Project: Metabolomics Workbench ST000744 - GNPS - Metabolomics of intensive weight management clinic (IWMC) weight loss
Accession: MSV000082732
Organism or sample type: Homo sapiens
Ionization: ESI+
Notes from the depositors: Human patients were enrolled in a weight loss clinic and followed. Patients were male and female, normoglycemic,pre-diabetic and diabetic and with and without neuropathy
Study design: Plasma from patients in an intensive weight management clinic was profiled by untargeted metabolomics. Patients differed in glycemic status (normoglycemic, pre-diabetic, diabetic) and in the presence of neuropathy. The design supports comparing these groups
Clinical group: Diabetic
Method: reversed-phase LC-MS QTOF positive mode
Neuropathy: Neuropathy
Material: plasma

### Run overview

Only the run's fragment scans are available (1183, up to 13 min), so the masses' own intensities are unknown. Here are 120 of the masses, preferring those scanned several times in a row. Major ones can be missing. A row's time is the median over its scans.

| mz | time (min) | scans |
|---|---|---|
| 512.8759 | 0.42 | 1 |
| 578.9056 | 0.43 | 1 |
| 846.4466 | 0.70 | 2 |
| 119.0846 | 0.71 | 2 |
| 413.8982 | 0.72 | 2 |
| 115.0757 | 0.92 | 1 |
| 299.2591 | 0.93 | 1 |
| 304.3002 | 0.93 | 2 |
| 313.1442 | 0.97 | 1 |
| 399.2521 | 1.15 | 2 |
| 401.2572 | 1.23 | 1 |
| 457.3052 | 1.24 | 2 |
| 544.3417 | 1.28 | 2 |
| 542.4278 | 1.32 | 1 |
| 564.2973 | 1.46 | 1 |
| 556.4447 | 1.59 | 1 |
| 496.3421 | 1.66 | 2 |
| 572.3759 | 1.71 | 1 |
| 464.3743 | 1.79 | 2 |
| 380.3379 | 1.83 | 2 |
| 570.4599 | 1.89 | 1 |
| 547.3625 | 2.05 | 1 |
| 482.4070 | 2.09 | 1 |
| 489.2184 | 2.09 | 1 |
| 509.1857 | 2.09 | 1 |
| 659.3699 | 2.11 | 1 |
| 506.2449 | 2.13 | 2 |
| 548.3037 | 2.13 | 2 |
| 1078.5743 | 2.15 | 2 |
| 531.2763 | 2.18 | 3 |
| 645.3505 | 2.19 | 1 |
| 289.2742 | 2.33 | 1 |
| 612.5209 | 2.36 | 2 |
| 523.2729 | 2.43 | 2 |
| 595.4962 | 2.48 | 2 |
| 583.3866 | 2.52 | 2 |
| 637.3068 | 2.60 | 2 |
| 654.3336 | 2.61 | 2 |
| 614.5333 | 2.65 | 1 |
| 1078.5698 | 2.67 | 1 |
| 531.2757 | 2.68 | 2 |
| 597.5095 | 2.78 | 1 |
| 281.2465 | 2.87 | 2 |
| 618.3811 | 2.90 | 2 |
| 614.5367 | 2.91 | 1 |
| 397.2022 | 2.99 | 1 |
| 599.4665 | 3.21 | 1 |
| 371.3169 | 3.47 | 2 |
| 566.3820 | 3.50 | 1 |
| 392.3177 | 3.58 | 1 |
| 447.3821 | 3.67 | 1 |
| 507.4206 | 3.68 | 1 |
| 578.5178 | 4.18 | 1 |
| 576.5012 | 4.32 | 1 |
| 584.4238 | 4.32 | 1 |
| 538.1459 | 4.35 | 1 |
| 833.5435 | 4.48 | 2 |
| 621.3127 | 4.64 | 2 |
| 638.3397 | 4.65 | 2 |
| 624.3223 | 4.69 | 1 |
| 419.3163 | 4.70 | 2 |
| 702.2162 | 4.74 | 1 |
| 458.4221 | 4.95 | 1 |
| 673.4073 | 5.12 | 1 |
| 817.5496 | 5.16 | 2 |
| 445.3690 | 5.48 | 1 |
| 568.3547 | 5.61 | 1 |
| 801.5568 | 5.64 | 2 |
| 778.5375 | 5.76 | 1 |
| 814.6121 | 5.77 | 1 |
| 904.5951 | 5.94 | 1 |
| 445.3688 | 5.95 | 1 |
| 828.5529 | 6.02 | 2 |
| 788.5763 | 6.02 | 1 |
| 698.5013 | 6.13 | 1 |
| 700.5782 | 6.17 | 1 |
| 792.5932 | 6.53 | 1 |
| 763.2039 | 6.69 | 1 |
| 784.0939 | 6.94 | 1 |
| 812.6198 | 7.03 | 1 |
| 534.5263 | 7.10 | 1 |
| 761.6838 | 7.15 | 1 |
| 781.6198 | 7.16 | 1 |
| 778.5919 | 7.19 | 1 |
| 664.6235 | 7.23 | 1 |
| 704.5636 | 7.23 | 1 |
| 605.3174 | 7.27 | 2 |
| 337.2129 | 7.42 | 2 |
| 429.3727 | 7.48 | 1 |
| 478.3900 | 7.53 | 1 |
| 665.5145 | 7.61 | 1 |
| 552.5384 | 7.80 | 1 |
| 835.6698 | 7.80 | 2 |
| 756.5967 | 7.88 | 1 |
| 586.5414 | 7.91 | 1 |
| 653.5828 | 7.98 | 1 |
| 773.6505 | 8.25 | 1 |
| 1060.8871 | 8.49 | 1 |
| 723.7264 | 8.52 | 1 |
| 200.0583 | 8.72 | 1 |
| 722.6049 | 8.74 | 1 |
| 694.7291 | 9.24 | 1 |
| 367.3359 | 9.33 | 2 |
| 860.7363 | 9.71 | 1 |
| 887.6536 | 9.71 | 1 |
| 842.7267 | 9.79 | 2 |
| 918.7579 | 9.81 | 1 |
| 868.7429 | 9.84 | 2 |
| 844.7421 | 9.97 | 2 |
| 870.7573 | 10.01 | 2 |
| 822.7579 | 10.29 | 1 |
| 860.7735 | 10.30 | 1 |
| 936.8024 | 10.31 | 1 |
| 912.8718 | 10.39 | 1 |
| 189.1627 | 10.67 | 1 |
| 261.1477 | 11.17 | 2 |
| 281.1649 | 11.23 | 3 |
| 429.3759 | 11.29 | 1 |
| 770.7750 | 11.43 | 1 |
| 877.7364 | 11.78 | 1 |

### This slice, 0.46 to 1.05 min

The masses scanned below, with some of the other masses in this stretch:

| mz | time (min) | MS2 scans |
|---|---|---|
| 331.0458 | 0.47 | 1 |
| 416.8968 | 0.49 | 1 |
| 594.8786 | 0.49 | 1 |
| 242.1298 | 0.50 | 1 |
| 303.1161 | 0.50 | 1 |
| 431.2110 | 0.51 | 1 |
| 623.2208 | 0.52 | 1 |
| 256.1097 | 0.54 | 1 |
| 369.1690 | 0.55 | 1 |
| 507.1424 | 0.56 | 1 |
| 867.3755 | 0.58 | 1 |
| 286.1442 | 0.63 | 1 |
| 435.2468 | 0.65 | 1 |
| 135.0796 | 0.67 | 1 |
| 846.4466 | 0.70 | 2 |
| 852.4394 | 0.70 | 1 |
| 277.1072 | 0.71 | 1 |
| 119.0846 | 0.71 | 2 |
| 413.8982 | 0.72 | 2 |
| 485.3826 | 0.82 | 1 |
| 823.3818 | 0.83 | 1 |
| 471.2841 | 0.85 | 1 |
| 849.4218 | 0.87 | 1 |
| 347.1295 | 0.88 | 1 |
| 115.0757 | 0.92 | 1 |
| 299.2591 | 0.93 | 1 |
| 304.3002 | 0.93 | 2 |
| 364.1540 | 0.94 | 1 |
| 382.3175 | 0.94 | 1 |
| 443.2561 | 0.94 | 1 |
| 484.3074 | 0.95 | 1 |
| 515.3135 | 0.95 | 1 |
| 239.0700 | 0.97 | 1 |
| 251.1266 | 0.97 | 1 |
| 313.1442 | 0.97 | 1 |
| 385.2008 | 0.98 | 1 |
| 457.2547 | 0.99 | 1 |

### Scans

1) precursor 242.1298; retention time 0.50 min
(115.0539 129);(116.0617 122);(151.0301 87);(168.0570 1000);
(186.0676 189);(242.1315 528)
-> [M+H]+ of threo-Dihydrobupropion (C13H20ClNO); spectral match. CC(NC(C)(C)C)C(O)c1cccc(Cl)c1.
Peaks: 115.0539: C9H7+ | 116.0617: C9H8+• | 168.0570: C9H11ClN+ (C4H10O lost) | 186.0676: C9H13ClNO+ from *NC(C)C(O)c1cccc(Cl)c1 | 242.1315: precursor

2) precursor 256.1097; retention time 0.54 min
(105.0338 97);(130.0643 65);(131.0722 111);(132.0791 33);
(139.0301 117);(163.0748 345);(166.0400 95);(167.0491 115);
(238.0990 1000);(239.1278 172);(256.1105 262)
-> Formula C13H18ClNO2, ion [M+H]+. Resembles Radafaxine (CC1NC(C)(C)COC1(O)c1cccc(Cl)c1) but not peak for peak; possibly an isomer. Could also be hydroxybupropion (CC(NC(C)(C)CO)C(=O)c1cccc(Cl)c1).
Peaks: 130.0643: C9H8N+ | 131.0722: C9H9N+• | 139.0301: C8H8Cl+ (C5H11NO2 lost) | 167.0491: C9H10ClN+• | 238.0990: C13H17ClNO+ (H2O lost) | 256.1105: precursor

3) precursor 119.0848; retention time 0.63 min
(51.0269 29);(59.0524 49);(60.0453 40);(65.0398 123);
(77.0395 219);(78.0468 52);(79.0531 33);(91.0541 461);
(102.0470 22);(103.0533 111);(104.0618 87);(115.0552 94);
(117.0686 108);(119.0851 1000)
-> The ion is C9H11+. (p = 1.00). Class: Benzene and substituted derivatives.
Peaks: 77.0395: C6H5+ (C3H6 lost) | 78.0468: C6H6+• | 79.0531: C6H7+ (C3H4 lost) | 91.0541: C7H7+ (C2H4 lost) | 103.0533: C8H7+ (CH4 lost) | 104.0618: C8H8+• | 119.0851: precursor

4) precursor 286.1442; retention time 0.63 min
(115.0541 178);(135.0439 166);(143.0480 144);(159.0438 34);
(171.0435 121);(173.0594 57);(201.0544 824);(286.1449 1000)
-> Putatively Piperine (C17H19NO3, [M+H]+): O=C(C=CC=Cc1ccc2c(c1)OCO2)N1CCCCC1.
Peaks: 115.0541: C9H7+ (C8H13NO3 lost) | 135.0439: C8H7O2+ (C9H13NO lost) | 143.0480: C10H7O+ (C7H13NO2 lost) | 159.0438: C10H7O2+ (C7H13NO lost) | 171.0435: C11H7O2+ (C6H13NO lost) | 173.0594: C11H9O2+ from *C=CC=Cc1ccc2c(c1)OCO2 | 201.0544: C12H9O3+ from *C(=O)C=CC=Cc1ccc2c(c1)OCO2 | 286.1449: precursor

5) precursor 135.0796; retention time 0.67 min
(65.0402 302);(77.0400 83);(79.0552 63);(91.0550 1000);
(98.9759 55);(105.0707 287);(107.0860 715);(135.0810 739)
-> Fragments with one fitting formula: 107.0860 C8H11+, 105.0707 C8H9+, 91.0550 C7H7+, 79.0552 C6H7+.

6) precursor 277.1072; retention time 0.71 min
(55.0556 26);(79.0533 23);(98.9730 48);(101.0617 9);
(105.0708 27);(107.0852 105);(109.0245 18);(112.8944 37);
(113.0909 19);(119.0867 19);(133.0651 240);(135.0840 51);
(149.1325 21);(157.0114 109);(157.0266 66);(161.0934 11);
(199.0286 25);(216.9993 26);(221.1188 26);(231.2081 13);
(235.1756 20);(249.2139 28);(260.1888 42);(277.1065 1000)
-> Fragments with one fitting formula: 107.0852 C8H11+, 105.0708 C8H9+.

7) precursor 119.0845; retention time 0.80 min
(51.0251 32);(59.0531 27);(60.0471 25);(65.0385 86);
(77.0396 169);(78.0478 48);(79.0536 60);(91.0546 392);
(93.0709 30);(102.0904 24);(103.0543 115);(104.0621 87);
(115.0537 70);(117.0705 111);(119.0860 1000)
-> Fragments with one fitting formula: 117.0705 C9H9+, 103.0543 C8H7+, 91.0546 C7H7+, 79.0536 C6H7+, 65.0385 C5H5+.

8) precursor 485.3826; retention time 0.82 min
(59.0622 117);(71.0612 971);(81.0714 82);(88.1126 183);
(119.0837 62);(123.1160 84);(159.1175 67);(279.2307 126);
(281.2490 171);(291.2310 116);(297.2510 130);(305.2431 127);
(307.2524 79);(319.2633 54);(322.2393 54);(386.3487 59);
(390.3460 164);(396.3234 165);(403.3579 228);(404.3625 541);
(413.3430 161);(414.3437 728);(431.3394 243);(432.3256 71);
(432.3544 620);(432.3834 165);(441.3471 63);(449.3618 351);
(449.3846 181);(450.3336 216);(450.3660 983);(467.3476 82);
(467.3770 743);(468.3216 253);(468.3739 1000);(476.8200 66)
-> Fragments with one fitting formula: 159.1175 C12H15+, 88.1126 C5H14N+, 71.0612 C3H7N2+.

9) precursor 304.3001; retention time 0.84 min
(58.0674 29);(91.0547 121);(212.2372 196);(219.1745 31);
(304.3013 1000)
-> The ion is C21H38N+. (p = 1.00).
Peaks: 91.0547: C7H7+ | 212.2372: C14H30N+ (C7H8 lost) | 304.3013: precursor

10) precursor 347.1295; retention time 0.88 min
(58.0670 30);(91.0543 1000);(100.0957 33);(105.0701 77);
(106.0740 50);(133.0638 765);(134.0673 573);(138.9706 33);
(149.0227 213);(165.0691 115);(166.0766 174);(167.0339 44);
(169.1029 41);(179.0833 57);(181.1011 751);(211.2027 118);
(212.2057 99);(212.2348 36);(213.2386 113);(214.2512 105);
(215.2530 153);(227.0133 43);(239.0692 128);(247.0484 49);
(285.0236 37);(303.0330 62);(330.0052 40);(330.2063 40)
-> Likely formula C22H18O4 ([M+H]+, ion C22H19O4+). (p = 0.81).
Peaks: 91.0543: C7H7+ | 105.0701: C8H9+ | 133.0638: C9H9O+ | 149.0227: C8H5O3+ (C14H14O lost) | 165.0691: C13H9+ (C9H10O4 lost) | 166.0766: C13H10+• | 167.0339: C8H7O4+ (C14H12 lost) | 181.1011: C14H13+ (C8H6O4 lost) | 239.0692: C15H11O3+ (C7H8O lost)
Possible structures for C22H18O4 [M+H]+ (probability): Dibenzyl phthalate, O=C(OCc1ccccc1)c1ccccc1C(=O)OCc1ccccc1 (15%) | dibenzyl benzene-1,4-dicarboxylate, O=C(OCc1ccccc1)c1ccc(C(=O)OCc2ccccc2)cc1 (4%) | not listed (81%)

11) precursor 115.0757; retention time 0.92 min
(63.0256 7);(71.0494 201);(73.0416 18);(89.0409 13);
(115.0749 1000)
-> Likely formula C6H10O2 ([M+H]+, ion C6H11O2+). (p = 0.90).
Peaks: 71.0494: C4H7O+ (C2H4O lost) | 115.0749: precursor

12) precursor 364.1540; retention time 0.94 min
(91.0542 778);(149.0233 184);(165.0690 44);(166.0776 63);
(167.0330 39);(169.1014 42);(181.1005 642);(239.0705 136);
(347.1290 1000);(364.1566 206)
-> Comes out with scan 10, and together they fit one molecule, C22H18O4, as [M+H]+ there and [M+NH4]+ here. The ion is then C22H22NO4+.
Peaks: 91.0542: C7H7+ | 149.0233: C8H5O3+ | 165.0690: C13H9+ (C9H13NO4 lost) | 169.1014: C13H13+ (C9H9NO4 lost) | 181.1005: C14H13+ (C8H9NO4 lost) | 239.0705: C15H11O3+ (C7H11NO lost) | 347.1290: C22H19O4+ (NH3 lost) | 364.1566: precursor
Possible structures for C22H18O4 [M+NH4]+ (probability): dibenzyl benzene-1,3-dicarboxylate, O=C(OCc1ccccc1)c1cccc(C(=O)OCc2ccccc2)c1 (19%) | dibenzyl benzene-1,4-dicarboxylate, O=C(OCc1ccccc1)c1ccc(C(=O)OCc2ccccc2)cc1 (13%) | Dibenzyl phthalate, O=C(OCc1ccccc1)c1ccccc1C(=O)OCc1ccccc1 (4%) | not listed (64%)

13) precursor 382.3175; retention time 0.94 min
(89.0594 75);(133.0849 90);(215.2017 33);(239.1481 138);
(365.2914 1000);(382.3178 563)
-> Likely formula C19H40O6 ([M+NH4]+, ion C19H44NO6+). (p = 0.99).
Peaks: 89.0594: C4H9O2+ | 133.0849: C6H13O3+ | 239.1481: C10H23O6+ (C9H21N lost) | 365.2914: C19H41O6+ (NH3 lost) | 382.3178: precursor
Possible structures for C19H40O6 [M+NH4]+ (probability): CC(C)CCCCCCOCCOCCOCCOCCOCCO (10%) | 3,6,9,12,15-Pentaoxatetracosan-1-ol, CCCCCCCCCOCCOCCOCCOCCOCCO (6%) | CCC(C)CCCCCOCCOCCOCCOCCOCCO (6%) | not listed (78%)

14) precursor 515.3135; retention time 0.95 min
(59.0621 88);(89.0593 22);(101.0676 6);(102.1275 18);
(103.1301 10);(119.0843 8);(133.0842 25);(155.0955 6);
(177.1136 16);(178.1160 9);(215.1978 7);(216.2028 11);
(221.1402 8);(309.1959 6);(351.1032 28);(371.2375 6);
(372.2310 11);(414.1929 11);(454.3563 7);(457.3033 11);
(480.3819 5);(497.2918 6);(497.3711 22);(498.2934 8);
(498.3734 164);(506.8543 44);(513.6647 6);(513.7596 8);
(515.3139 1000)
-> Fragments with one fitting formula: 102.1275 C6H16N+, 89.0593 C4H9O2+.

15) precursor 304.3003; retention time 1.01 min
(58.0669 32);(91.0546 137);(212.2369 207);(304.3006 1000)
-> [M]+ of C21H38N: Benzododecinium, CCCCCCCCCCCC[N+](C)(C)Cc1ccccc1, or an isomer much like it. (p = 0.95). Class: Benzene and substituted derivatives.
Peaks: 91.0546: C7H7+ | 212.2369: C14H30N+ (C7H8 lost) | 304.3006: precursor

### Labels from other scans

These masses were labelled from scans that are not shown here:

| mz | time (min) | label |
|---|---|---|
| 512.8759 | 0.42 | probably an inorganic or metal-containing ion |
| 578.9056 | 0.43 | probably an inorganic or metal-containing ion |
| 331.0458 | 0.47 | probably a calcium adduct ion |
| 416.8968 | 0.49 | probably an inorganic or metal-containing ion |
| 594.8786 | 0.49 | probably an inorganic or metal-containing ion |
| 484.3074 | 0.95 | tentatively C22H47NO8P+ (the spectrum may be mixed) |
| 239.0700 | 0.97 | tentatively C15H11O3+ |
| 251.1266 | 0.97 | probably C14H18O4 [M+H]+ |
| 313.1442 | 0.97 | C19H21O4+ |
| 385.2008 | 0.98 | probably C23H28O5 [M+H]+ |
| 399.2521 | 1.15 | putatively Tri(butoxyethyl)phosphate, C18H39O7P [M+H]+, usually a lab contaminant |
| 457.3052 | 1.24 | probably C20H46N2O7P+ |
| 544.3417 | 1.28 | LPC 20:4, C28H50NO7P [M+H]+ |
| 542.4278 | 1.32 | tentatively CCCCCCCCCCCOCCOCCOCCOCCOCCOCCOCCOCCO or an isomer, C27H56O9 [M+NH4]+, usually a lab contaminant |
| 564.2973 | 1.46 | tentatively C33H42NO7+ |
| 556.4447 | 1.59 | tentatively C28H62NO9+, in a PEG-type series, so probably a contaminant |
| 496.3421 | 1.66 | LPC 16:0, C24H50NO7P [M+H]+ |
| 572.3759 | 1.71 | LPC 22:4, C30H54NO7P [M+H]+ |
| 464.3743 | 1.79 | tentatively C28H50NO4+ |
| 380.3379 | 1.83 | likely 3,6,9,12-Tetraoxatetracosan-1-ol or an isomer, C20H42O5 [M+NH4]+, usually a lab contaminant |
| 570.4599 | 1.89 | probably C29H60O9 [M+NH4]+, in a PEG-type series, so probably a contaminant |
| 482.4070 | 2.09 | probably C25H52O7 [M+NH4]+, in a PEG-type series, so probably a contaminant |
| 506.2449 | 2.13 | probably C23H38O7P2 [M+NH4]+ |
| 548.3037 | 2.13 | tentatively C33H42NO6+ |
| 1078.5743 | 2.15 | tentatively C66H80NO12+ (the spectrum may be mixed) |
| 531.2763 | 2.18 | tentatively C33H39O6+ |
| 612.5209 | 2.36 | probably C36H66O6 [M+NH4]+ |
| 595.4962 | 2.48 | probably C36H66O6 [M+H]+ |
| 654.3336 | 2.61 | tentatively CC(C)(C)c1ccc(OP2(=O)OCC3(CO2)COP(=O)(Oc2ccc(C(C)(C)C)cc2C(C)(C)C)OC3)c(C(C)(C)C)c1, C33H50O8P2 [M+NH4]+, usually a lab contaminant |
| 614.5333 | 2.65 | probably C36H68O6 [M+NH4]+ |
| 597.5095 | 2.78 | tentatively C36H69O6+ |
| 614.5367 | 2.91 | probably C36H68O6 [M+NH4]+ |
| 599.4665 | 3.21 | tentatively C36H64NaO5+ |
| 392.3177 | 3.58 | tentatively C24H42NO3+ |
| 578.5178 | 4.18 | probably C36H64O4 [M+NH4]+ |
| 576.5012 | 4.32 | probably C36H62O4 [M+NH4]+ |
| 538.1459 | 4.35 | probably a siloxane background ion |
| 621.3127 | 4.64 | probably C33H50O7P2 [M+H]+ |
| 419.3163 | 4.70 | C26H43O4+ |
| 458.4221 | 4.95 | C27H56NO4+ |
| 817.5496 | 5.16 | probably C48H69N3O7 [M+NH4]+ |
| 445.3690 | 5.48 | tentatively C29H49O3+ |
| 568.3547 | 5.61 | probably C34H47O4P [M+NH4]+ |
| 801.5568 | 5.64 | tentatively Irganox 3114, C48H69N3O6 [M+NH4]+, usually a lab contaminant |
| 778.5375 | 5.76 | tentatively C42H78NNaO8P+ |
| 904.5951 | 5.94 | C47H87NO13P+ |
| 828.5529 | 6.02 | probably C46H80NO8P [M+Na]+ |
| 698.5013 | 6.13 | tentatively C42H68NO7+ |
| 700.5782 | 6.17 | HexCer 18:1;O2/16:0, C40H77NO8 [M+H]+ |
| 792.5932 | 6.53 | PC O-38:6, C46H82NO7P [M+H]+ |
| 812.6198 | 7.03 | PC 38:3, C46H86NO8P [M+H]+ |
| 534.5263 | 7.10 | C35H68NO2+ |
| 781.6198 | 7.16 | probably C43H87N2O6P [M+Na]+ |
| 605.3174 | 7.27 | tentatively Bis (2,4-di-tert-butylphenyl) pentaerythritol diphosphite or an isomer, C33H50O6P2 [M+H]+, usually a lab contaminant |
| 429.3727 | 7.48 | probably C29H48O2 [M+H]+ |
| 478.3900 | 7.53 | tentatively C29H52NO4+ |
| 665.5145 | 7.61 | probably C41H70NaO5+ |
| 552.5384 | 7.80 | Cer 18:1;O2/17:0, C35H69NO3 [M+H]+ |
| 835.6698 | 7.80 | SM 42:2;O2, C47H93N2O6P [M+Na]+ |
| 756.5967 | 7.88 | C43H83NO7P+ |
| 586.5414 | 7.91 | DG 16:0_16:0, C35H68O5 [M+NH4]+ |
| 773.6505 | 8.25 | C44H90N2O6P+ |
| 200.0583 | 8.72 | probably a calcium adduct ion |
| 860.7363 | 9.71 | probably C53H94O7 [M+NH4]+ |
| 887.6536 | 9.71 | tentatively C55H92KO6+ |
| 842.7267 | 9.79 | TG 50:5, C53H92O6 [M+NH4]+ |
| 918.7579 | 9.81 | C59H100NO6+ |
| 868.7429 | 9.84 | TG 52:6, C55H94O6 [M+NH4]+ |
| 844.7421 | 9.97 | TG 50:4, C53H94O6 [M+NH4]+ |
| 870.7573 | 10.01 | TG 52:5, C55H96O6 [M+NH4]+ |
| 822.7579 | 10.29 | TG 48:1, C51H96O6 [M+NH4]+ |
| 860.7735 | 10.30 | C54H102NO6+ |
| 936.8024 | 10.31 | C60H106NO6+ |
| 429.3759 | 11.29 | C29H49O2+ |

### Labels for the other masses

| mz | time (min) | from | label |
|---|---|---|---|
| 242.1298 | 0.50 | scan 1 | putatively threo-Dihydrobupropion, C13H20ClNO [M+H]+ |
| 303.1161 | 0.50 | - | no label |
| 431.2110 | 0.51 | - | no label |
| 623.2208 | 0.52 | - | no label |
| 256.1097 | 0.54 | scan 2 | tentatively Radafaxine or an isomer, C13H18ClNO2 [M+H]+ |
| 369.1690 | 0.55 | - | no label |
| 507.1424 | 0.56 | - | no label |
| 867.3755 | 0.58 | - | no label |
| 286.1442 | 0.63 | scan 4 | putatively Piperine, C17H19NO3 [M+H]+ |
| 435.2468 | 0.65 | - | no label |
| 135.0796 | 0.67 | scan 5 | no label |
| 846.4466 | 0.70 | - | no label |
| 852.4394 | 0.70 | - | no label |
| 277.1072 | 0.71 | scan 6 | no label |
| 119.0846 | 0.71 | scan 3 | C9H11+ |
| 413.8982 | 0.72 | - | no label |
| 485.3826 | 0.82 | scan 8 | no label |
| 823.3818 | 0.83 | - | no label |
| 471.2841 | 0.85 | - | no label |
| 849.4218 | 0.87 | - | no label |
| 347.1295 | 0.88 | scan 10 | probably C22H18O4 [M+H]+ |
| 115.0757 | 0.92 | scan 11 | probably C6H10O2 [M+H]+ |
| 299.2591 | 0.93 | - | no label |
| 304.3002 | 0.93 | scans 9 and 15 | Benzododecinium or an isomer, C21H38N [M]+, usually a lab contaminant |
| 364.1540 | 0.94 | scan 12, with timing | probably [M+NH4]+ of the molecule that gives 347.1295 (C22H18O4) |
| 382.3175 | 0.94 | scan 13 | probably C19H40O6 [M+NH4]+ |
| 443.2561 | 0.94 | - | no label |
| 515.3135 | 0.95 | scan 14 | no label |
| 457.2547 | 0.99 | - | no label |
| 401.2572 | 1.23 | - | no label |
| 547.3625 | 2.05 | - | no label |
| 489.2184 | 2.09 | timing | probably [M+H]+ of the molecule that gives 506.2449 (C23H38O7P2) |
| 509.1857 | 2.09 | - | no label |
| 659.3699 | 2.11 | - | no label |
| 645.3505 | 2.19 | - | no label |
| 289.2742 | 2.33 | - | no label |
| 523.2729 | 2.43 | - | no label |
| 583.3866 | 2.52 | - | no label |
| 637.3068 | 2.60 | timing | probably [M+H]+ of the molecule that gives 654.3336 (C33H50O8P2), usually a lab contaminant |
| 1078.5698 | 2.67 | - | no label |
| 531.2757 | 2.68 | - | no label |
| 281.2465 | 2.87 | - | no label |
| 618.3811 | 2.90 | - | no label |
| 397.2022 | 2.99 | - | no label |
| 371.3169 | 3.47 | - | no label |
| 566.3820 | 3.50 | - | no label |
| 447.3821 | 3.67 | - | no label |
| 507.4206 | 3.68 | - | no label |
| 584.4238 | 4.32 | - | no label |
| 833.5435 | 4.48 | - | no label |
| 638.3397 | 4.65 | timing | probably [M+NH4]+ of the molecule that gives 621.3127 (C33H50O7P2) |
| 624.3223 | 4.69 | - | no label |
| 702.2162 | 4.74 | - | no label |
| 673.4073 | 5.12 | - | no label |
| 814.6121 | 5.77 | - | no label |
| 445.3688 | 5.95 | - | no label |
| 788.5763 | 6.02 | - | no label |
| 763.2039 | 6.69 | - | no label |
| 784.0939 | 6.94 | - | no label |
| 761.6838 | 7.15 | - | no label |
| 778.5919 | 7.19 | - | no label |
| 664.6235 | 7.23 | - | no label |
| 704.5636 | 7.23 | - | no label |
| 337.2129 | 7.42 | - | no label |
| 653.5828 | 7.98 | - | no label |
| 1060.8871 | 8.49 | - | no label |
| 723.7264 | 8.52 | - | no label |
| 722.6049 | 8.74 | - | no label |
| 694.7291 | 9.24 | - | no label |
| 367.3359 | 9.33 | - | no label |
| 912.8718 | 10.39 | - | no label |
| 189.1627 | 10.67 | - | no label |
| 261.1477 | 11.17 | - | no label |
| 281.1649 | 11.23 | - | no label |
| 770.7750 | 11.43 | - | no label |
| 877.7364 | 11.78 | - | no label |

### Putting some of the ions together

- At 0.88 min, 2 masses probably come from one molecule, C22H18O4: 347.1295 [M+H]+ and 364.1540 [M+NH4]+.
- At 2.13 min, 2 masses probably come from one molecule, C23H38O7P2: 506.2449 [M+NH4]+ and 489.2184 [M+H]+.
- At 2.61 min, 2 masses probably come from one molecule, tentatively CC(C)(C)c1ccc(OP2(=O)OCC3(CO2)COP(=O)(Oc2ccc(C(C)(C)C)cc2C(C)(C)C)OC3)c(C(C)(C)C)c1 (C33H50O8P2), usually a lab contaminant: 654.3336 [M+NH4]+ and 637.3068 [M+H]+.
- At 4.64 min, 2 masses probably come from one molecule, C33H50O7P2: 621.3127 [M+H]+ and 638.3397 [M+NH4]+.